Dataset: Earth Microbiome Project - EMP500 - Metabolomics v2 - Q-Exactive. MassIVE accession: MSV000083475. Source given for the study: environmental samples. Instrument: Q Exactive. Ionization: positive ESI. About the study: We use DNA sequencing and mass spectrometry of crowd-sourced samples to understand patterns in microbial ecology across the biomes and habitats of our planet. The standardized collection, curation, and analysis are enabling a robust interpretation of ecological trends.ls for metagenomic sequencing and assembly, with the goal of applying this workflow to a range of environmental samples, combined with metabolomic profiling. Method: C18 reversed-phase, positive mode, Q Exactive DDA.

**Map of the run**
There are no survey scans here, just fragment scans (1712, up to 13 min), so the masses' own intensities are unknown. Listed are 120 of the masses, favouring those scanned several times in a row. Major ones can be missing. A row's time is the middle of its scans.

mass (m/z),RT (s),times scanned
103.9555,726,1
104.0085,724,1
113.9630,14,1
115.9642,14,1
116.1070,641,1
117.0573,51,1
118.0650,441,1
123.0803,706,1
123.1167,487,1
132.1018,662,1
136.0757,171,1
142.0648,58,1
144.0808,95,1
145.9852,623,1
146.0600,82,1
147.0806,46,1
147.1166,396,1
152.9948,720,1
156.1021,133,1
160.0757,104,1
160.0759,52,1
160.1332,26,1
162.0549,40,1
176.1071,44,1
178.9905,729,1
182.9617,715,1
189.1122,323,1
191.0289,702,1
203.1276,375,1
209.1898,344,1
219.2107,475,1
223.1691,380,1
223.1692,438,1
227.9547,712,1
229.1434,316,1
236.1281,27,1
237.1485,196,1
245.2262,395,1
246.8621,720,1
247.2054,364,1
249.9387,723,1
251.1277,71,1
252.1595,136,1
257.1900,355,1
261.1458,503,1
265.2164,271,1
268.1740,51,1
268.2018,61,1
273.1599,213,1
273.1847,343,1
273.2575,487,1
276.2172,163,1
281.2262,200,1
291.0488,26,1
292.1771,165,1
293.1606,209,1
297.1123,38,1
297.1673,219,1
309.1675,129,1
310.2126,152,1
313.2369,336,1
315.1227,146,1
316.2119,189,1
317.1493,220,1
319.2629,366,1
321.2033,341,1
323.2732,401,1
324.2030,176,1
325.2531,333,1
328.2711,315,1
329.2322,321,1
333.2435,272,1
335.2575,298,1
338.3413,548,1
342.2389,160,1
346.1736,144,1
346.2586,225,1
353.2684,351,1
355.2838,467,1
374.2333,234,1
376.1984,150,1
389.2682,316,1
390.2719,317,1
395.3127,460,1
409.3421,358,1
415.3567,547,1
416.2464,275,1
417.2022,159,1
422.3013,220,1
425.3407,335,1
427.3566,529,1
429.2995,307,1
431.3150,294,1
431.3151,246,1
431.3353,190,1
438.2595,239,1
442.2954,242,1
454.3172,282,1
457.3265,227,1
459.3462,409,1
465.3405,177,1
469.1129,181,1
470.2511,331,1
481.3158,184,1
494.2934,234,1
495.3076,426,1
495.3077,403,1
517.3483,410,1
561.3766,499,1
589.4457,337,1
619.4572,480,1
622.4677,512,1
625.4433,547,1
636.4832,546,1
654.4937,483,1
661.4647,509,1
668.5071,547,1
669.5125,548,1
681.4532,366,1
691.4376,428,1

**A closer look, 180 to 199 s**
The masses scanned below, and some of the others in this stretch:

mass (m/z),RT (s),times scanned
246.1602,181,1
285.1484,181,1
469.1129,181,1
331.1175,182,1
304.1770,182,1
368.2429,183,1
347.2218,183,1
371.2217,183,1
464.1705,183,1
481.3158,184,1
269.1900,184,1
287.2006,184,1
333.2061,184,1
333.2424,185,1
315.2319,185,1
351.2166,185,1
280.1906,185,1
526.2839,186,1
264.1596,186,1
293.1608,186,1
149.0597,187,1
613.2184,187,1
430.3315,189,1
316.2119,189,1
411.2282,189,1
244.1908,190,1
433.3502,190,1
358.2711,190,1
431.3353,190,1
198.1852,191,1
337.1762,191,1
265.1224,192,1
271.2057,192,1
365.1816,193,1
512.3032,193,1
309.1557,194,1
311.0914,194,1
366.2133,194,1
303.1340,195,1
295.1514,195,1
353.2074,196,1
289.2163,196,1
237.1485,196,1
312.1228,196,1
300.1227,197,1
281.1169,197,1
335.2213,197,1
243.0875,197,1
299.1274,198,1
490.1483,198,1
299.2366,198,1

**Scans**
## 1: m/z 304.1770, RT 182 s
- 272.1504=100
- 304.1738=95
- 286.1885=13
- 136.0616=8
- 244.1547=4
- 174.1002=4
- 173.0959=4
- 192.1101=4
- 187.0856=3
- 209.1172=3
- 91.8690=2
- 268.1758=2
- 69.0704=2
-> Mass differences fit CH4O to 272.1504. Fragments with one fitting formula: 136.0616 C5H6N5+. Candidate ion formulas, none certain: C15H22N5O2+ 0.29. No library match.

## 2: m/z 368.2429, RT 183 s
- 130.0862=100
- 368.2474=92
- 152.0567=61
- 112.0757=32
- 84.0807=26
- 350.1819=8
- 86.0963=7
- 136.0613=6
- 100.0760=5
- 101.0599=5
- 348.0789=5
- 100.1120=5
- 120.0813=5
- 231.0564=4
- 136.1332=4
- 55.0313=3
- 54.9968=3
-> Fragments with one fitting formula: 136.0613 C5H6N5+, 130.0862 C6H12NO2+, 112.0757 C6H10NO+, 100.0760 C5H10NO+, 86.0963 C5H12N+, 84.0807 C5H10N+. Commonly read as 84.0807 (lysine or pipecolate immonium), though other structures fit. No confident formula. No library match.

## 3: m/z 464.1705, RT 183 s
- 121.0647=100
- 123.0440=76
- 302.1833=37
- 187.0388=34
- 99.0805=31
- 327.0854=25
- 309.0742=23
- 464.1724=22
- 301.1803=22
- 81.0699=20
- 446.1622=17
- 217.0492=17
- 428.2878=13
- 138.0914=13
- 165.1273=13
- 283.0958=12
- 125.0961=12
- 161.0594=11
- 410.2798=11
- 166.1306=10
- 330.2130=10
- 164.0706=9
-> Ion formula probably C26H26NO7+. A better scan would help confirm this. Estimated probability 0.79.
Peaks:
- 464.1724 = C26H26NO7+ precursor
- 327.0854 = C18H15O6+
- 283.0958 = C17H15O4+
- 217.0492 = C12H9O4+
- 187.0388 = C11H7O3+
- 165.1273 = C11H17O+
- 164.0706 = C9H10NO2+
- 161.0594 = C10H9O2+
- 138.0914 = C8H12NO+
- 125.0961 = C8H13O+
- 123.0440 = C7H7O2+
- 121.0647 = C8H9O+
- 99.0805 = C6H11O+
- 81.0699 = C6H9+

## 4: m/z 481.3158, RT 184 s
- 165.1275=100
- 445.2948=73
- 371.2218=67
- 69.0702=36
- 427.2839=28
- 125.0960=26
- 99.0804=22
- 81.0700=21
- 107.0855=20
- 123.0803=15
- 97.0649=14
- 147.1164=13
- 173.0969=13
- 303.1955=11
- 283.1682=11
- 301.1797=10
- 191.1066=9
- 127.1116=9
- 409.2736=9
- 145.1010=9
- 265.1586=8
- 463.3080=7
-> [M+H]+ of C27H44O7, probably Ecdysterone, CC(C)(O)CCC(O)C(C)(O)C1CCC2(O)C3=CC(=O)C4CC(O)C(O)CC4(C)C3CCC12C. Estimated probability 0.76. Class: Steroids and steroid derivatives.
Peaks:
- 445.2948 = C27H41O5+
- 427.2839 = C27H39O4+
- 409.2736 = C27H37O3+
- 303.1955 = C19H27O3+
- 191.1066 = C12H15O2+
- 173.0969 = C12H13O+
- 165.1275 = C11H17O+
- 145.1010 = C11H13+
- 127.1116 = C8H15O+
- 125.0960 = C8H13O+
- 123.0803 = C8H11O+
- 107.0855 = C8H11+
- 99.0804 = C6H11O+
- 97.0649 = C6H9O+
- 81.0700 = C6H9+
- 69.0702 = C5H9+
Ranked candidates for C27H44O7 [M+H]+:
- Ecdysterone, CC(C)(O)CCC(O)C(C)(O)C1CCC2(O)C3=CC(=O)C4CC(O)C(O)CC4(C)C3CCC12C (76%)
- CC(C)(O)CCC(O)C(C)(O)C1CCC(=O)C23CC(=O)C4CC(O)C(O)CC4(C)C2CCC13C (3%)
- other (21%)

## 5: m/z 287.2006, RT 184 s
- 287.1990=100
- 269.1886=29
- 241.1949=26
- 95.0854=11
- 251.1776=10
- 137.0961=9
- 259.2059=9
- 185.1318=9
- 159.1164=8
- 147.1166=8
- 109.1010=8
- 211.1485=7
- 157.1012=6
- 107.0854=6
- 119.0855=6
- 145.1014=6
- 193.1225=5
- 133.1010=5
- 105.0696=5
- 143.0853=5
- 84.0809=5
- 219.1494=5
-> Mass differences fit CO to 259.2059, CH2O2 to 241.1949. Fragments with one fitting formula: 159.1164 C12H15+, 157.1012 C12H13+, 145.1014 C11H13+, 143.0853 C11H11+, 137.0961 C9H13O+, 119.0855 C9H11+, 109.1010 C8H13+, 107.0854 C8H11+, 105.0696 C8H9+, 95.0854 C7H11+, 84.0809 C5H10N+. Commonly read as 84.0809 (lysine or pipecolate immonium), though other structures fit. No confident formula. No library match.

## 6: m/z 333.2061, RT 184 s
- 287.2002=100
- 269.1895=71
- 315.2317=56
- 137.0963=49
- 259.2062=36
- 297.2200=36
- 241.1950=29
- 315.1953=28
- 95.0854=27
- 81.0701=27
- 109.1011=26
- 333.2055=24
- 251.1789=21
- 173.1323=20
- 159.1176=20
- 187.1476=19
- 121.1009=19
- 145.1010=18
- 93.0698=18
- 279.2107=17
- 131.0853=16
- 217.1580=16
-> Likely formula C20H28O4 ([M+H]+, ion C20H29O4+). Estimated probability 0.72.
Peaks:
- 333.2055 = C20H29O4+ precursor
- 315.1953 = C20H27O3+
- 287.2002 = C19H27O2+
- 269.1895 = C19H25O+
- 259.2062 = C18H27O+
- 251.1789 = C19H23+
- 241.1950 = C18H25+
- 217.1580 = C15H21O+
- 187.1476 = C14H19+
- 173.1323 = C13H17+
- 159.1176 = C12H15+
- 145.1010 = C11H13+
- 137.0963 = C9H13O+
- 131.0853 = C10H11+
- 109.1011 = C8H13+
- 95.0854 = C7H11+
- 93.0698 = C7H9+
- 81.0701 = C6H9+
Ranked candidates for C20H28O4 [M+H]+:
- Gibberellin A12, C=C1CC23CC1CCC2C1(C)CCCC(C)(C(=O)O)C1C3C(=O)O (12%)
- other (88%)

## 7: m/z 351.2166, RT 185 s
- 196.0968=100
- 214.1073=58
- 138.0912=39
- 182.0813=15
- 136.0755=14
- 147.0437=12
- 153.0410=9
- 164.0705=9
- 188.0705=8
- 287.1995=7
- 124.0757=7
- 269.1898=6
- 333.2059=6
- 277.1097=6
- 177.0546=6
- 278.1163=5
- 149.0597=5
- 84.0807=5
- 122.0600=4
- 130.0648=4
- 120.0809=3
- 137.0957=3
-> Composition C20H31O5+; not identified further. A better scan would help confirm this. Much of the strong signal is not assigned to this ion.

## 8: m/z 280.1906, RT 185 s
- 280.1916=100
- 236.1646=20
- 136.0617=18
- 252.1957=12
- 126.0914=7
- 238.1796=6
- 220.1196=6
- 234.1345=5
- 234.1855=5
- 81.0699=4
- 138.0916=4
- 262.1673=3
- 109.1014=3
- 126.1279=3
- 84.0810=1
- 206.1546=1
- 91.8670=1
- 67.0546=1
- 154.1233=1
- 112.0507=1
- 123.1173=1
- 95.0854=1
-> Likely formula C16H25NO3 ([M+H]+, ion C16H26NO3+). Estimated probability 0.78.
Peaks:
- 280.1916 = C16H26NO3+ precursor
- 252.1957 = C15H26NO2+
- 238.1796 = C14H24NO2+
- 236.1646 = C14H22NO2+
- 234.1855 = C15H24NO+
- 206.1546 = C13H20NO+
- 154.1233 = C9H16NO+
- 138.0916 = C8H12NO+
- 126.1279 = C8H16N+
- 126.0914 = C7H12NO+
- 123.1173 = C9H15+
- 109.1014 = C8H13+
- 95.0854 = C7H11+
- 84.0810 = C5H10N+
- 81.0699 = C6H9+
- 67.0546 = C5H7+
Ranked candidates for C16H25NO3 [M+H]+:
- CC1CCCN(C(=O)C23CCC(C)(C(=O)O2)C3(C)C)C1 (9%)
- O=C(O)C1CCCC(C(=O)N2CCC3CCCCC32)C1 (4%)
- other (87%)

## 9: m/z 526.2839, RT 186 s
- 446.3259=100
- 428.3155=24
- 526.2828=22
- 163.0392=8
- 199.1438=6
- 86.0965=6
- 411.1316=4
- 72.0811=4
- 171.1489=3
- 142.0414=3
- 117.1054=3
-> Ion formula probably C27H44NO7S+. A better scan would help confirm this. Estimated probability 0.75.
Peaks:
- 526.2828 = C27H44NO7S+ precursor
- 446.3259 = C27H44NO4+
- 428.3155 = C27H42NO3+
- 163.0392 = C9H7O3+
- 86.0965 = C5H12N+

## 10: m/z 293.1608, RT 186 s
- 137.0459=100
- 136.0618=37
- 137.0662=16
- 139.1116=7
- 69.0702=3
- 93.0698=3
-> Ion formula probably C13H26NO4S+. The selected precursor is its M+1 isotope peak.

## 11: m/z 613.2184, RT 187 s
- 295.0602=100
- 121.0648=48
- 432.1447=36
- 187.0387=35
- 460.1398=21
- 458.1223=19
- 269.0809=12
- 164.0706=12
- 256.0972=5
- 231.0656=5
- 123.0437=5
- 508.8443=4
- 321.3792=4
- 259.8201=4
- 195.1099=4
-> Likely formula C34H32N2O9 ([M+H]+, ion C34H33N2O9+). Estimated probability 0.96.
Peaks:
- 460.1398 = C26H22NO7+
- 458.1223 = C26H20NO7+
- 432.1447 = C25H22NO6+
- 295.0602 = C17H11O5+
- 269.0809 = C16H13O4+
- 256.0972 = C15H14NO3+
- 231.0656 = C13H11O4+
- 187.0387 = C11H7O3+
- 164.0706 = C9H10NO2+
- 123.0437 = C7H7O2+
- 121.0648 = C8H9O+
Ranked candidates for C34H32N2O9 [M+H]+:
- O=C(NCCc1ccc(O)cc1)C1=Cc2cc(O)c(O)cc2C(c2ccc(O)c(O)c2)C1C(=O)NCC(O)c1ccc(O)cc1 (in silico) (6%)
- O=C(NCC(O)c1ccc(O)cc1)C1=Cc2cc(O)c(O)cc2C(c2ccc(O)c(O)c2)C1C(=O)NCCc1ccc(O)cc1 (in silico) (5%)
- other (89%)

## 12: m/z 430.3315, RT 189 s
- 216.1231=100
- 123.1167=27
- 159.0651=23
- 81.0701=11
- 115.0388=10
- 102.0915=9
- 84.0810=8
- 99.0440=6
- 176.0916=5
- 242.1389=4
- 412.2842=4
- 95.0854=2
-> Fragments with one fitting formula: 159.0651 C7H11O4+, 123.1167 C9H15+, 115.0388 C5H7O3+, 102.0915 C5H12NO+, 99.0440 C5H7O2+, 84.0810 C5H10N+, 81.0701 C6H9+. No confident formula. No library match.

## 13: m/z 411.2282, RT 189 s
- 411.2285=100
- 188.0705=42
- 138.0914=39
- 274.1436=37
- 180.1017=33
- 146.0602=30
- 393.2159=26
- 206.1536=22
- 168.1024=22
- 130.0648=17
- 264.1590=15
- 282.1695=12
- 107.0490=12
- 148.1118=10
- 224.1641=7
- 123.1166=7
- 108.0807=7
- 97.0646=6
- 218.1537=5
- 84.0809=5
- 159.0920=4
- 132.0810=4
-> Likely formula C24H30N2O4 ([M+H]+, ion C24H31N2O4+). A better scan would help confirm this. Estimated probability 0.83.
Peaks:
- 411.2285 = C24H31N2O4+ precursor
- 393.2159 = C24H29N2O3+
- 282.1695 = C15H24NO4+
- 274.1436 = C16H20NO3+
- 264.1590 = C15H22NO3+
- 224.1641 = C13H22NO2+
- 218.1537 = C14H20NO+
- 206.1536 = C13H20NO+
- 188.0705 = C11H10NO2+
- 180.1017 = C10H14NO2+
- 168.1024 = C9H14NO2+
- 159.0920 = C10H11N2+
- 148.1118 = C10H14N+
- 146.0602 = C9H8NO+
- 138.0914 = C8H12NO+
- 132.0810 = C9H10N+
- 130.0648 = C9H8N+
- 123.1166 = C9H15+
- 108.0807 = C7H10N+
- 107.0490 = C7H7O+
- 97.0646 = C6H9O+
- 84.0809 = C5H10N+

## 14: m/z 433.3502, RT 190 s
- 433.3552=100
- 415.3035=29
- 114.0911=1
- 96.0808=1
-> Ion formula probably C27H46NO3+. The selected precursor is its M+1 isotope peak.

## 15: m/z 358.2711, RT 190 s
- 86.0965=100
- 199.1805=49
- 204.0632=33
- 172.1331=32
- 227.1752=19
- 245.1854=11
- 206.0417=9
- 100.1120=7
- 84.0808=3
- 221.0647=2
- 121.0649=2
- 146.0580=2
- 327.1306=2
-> Likely formula C18H35N3O4 ([M+H]+, ion C18H36N3O4+). Estimated probability 0.94.
Peaks:
- 245.1854 = C12H25N2O3+
- 227.1752 = C12H23N2O2+
- 199.1805 = C11H23N2O+
- 172.1331 = C9H18NO2+
- 100.1120 = C6H14N+
- 86.0965 = C5H12N+
Ranked candidates for C18H35N3O4 [M+H]+:
- Leu-leu-leu, CC(C)CC(N)C(=O)NC(CC(C)C)C(=O)NC(CC(C)C)C(=O)O (15%)
- Ile-Ile-Ile, CCC(C)C(N)C(=O)NC(C(=O)NC(C(=O)O)C(C)CC)C(C)CC (4%)
- other (81%)

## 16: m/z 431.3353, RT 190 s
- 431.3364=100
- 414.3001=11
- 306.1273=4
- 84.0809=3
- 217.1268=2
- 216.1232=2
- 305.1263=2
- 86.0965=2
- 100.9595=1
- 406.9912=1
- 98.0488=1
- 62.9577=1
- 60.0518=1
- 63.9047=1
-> Fragments with one fitting formula: 86.0965 C5H12N+, 84.0809 C5H10N+. Commonly read as 86.0965 (leucine or isoleucine immonium), 84.0809 (lysine or pipecolate immonium), though other structures fit. No confident formula. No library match.

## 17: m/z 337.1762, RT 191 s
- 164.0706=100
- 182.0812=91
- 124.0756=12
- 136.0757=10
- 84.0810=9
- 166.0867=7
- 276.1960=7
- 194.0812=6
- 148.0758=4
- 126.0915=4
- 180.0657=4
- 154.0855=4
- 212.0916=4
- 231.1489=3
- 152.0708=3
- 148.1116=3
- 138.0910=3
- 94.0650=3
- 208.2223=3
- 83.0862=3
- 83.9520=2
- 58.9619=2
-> Likely formula C17H24N2O5 ([M+H]+, ion C17H25N2O5+). A better scan would help confirm this. Estimated probability 0.74.
Peaks:
- 194.0812 = C10H12NO3+
- 182.0812 = C9H12NO3+
- 180.0657 = C9H10NO3+
- 166.0867 = C9H12NO2+
- 164.0706 = C9H10NO2+
- 148.0758 = C9H10NO+
- 136.0757 = C8H10NO+
- 126.0915 = C7H12NO+
- 124.0756 = C7H10NO+
- 84.0810 = C5H10N+

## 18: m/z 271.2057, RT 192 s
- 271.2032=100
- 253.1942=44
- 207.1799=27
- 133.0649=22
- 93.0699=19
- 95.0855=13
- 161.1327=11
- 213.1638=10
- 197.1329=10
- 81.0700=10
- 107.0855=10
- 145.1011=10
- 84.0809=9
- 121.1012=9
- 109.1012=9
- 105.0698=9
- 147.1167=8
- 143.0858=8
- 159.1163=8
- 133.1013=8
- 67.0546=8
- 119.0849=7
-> Mass differences fit H2O to 253.1942. Fragments with one fitting formula: 161.1327 C12H17+, 159.1163 C12H15+, 145.1011 C11H13+, 143.0858 C11H11+, 109.1012 C8H13+, 107.0855 C8H11+, 105.0698 C8H9+, 95.0855 C7H11+, 93.0699 C7H9+, 81.0700 C6H9+, 67.0546 C5H7+. No confident formula. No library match.

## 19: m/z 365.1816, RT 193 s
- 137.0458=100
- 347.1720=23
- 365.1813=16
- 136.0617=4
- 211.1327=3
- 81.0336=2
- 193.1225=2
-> Likely formula C17H24N4O5 ([M+H]+, ion C17H25N4O5+). Estimated probability 0.96. Class: Purine nucleosides.
Peaks:
- 365.1813 = C17H25N4O5+ precursor
- 347.1720 = C17H23N4O4+
- 137.0458 = C5H5N4O+

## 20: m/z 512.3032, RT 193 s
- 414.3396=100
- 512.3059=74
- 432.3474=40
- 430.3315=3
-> Ion formula probably C27H46NO6S+.

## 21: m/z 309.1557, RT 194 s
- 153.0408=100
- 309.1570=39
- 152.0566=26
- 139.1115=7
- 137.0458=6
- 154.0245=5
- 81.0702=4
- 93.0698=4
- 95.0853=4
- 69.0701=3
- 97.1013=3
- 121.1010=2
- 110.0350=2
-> Ion formula probably C14H21N4O4+. Another ion of the same compound would help confirm this. Estimated probability 0.70.
Peaks:
- 309.1570 = C14H21N4O4+ precursor
- 154.0245 = C5H4N3O3+
- 153.0408 = C5H5N4O2+
- 139.1115 = C9H15O+
- 137.0458 = C5H5N4O+
- 93.0698 = C7H9+
- 81.0702 = C6H9+

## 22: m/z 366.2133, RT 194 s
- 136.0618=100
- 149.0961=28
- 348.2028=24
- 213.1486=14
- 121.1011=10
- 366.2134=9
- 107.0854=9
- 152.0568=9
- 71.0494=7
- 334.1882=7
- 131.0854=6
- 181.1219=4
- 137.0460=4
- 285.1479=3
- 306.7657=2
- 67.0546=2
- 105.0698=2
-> Ion formula probably C17H28N5O4+. Estimated probability 0.61.
Peaks:
- 366.2134 = C17H28N5O4+ precursor
- 348.2028 = C17H26N5O3+
- 334.1882 = C16H24N5O3+
- 213.1486 = C12H21O3+
- 181.1219 = C11H17O2+
- 152.0568 = C5H6N5O+
- 149.0961 = C10H13O+
- 136.0618 = C5H6N5+
- 131.0854 = C10H11+
- 107.0854 = C8H11+
- 71.0494 = C4H7O+

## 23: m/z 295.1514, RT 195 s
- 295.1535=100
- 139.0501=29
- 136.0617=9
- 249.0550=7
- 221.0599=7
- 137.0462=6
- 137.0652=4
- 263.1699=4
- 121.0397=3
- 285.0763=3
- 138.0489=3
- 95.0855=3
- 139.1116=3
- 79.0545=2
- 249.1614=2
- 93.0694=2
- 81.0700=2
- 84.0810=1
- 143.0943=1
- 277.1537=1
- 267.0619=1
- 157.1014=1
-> Fragments with one fitting formula: 139.1116 C9H15O+, 137.0462 C5H5N4O+, 136.0617 C5H6N5+, 95.0855 C7H11+, 93.0694 C7H9+, 84.0810 C5H10N+, 81.0700 C6H9+, 79.0545 C6H7+. Commonly read as 136.0617 (protonated adenine), though other structures fit. No confident formula. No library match.

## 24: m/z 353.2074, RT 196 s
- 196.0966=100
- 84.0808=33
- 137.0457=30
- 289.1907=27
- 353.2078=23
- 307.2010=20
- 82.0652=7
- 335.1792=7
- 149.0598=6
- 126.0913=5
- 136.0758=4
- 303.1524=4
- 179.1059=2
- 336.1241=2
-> Likely formula C18H28N2O5 ([M+H]+, ion C18H29N2O5+). A better scan would help confirm this. Estimated probability 0.72.
Peaks:
- 353.2078 = C18H29N2O5+ precursor
- 307.2010 = C17H27N2O3+
- 289.1907 = C17H25N2O2+
- 196.0966 = C10H14NO3+
- 149.0598 = C9H9O2+
- 126.0913 = C7H12NO+
- 84.0808 = C5H10N+
- 82.0652 = C5H8N+

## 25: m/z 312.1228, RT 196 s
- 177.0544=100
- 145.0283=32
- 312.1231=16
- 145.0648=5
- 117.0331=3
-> Composition C18H18NO4+; not identified further. Estimated probability 1.00.
Peaks:
- 312.1231 = C18H18NO4+ precursor
- 177.0544 = C10H9O3+
- 145.0648 = C10H9O+
- 145.0283 = C9H5O2+

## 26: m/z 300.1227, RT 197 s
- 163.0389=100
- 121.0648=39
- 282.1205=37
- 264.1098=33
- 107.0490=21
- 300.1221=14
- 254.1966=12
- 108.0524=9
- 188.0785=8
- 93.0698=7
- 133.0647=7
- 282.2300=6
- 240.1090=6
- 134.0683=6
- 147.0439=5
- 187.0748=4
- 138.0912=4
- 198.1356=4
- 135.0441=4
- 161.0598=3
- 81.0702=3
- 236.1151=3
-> Composition C17H18NO4+; not identified further. Estimated probability 1.00.
Peaks:
- 300.1221 = C17H18NO4+ precursor
- 187.0748 = C12H11O2+
- 163.0389 = C9H7O3+
- 147.0439 = C9H7O2+
- 133.0647 = C9H9O+
- 121.0648 = C8H9O+
- 107.0490 = C7H7O+
- 93.0698 = C7H9+

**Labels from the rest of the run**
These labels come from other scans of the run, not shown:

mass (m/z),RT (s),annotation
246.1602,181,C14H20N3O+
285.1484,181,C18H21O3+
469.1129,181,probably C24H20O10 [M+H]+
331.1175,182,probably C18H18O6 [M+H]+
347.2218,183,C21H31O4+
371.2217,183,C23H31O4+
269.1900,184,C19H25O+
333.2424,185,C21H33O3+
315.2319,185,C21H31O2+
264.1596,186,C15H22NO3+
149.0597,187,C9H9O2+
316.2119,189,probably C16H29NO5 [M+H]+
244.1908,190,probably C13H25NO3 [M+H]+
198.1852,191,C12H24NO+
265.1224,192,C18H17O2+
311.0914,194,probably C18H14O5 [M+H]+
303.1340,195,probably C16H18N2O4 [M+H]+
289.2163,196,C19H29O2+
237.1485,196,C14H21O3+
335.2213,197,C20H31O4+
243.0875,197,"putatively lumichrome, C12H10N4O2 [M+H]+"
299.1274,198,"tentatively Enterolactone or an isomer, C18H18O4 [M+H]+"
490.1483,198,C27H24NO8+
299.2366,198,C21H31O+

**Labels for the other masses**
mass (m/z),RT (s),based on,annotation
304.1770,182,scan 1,unlabelled
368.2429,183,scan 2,unlabelled
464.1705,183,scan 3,tentatively C26H26NO7+
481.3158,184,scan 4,"likely Ecdysterone, C27H44O7 [M+H]+"
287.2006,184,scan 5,unlabelled
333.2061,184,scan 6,probably C20H28O4 [M+H]+
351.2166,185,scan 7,probably C20H31O5+ (the spectrum may be mixed)
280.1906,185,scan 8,probably C16H25NO3 [M+H]+
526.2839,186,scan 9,tentatively C27H44NO7S+
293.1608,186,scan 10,perhaps an isotope peak of C13H26NO4S+
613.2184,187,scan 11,probably C34H32N2O9 [M+H]+
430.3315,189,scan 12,unlabelled
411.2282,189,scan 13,probably C24H30N2O4 [M+H]+
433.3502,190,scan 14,perhaps an isotope peak of C27H46NO3+
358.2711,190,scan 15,probably C18H35N3O4 [M+H]+
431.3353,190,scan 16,unlabelled
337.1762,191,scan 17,probably C17H24N2O5 [M+H]+
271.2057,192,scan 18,unlabelled
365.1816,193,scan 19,probably C17H24N4O5 [M+H]+
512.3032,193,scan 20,tentatively C27H46NO6S+
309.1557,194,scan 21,tentatively C14H21N4O4+
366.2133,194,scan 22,tentatively C17H28N5O4+
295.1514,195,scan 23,unlabelled
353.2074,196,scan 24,probably C18H28N2O5 [M+H]+
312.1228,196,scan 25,C18H18NO4+
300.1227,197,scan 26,C17H18NO4+
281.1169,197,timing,probably [M+H-H2O]+ of the molecule that gives 299.1274 (tentatively Enterolactone or an isomer)

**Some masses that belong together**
- At 198 s, 2 masses probably come from one molecule, tentatively Enterolactone or an isomer (C18H18O4): 299.1274 [M+H]+ and 281.1169 [M+H-H2O]+.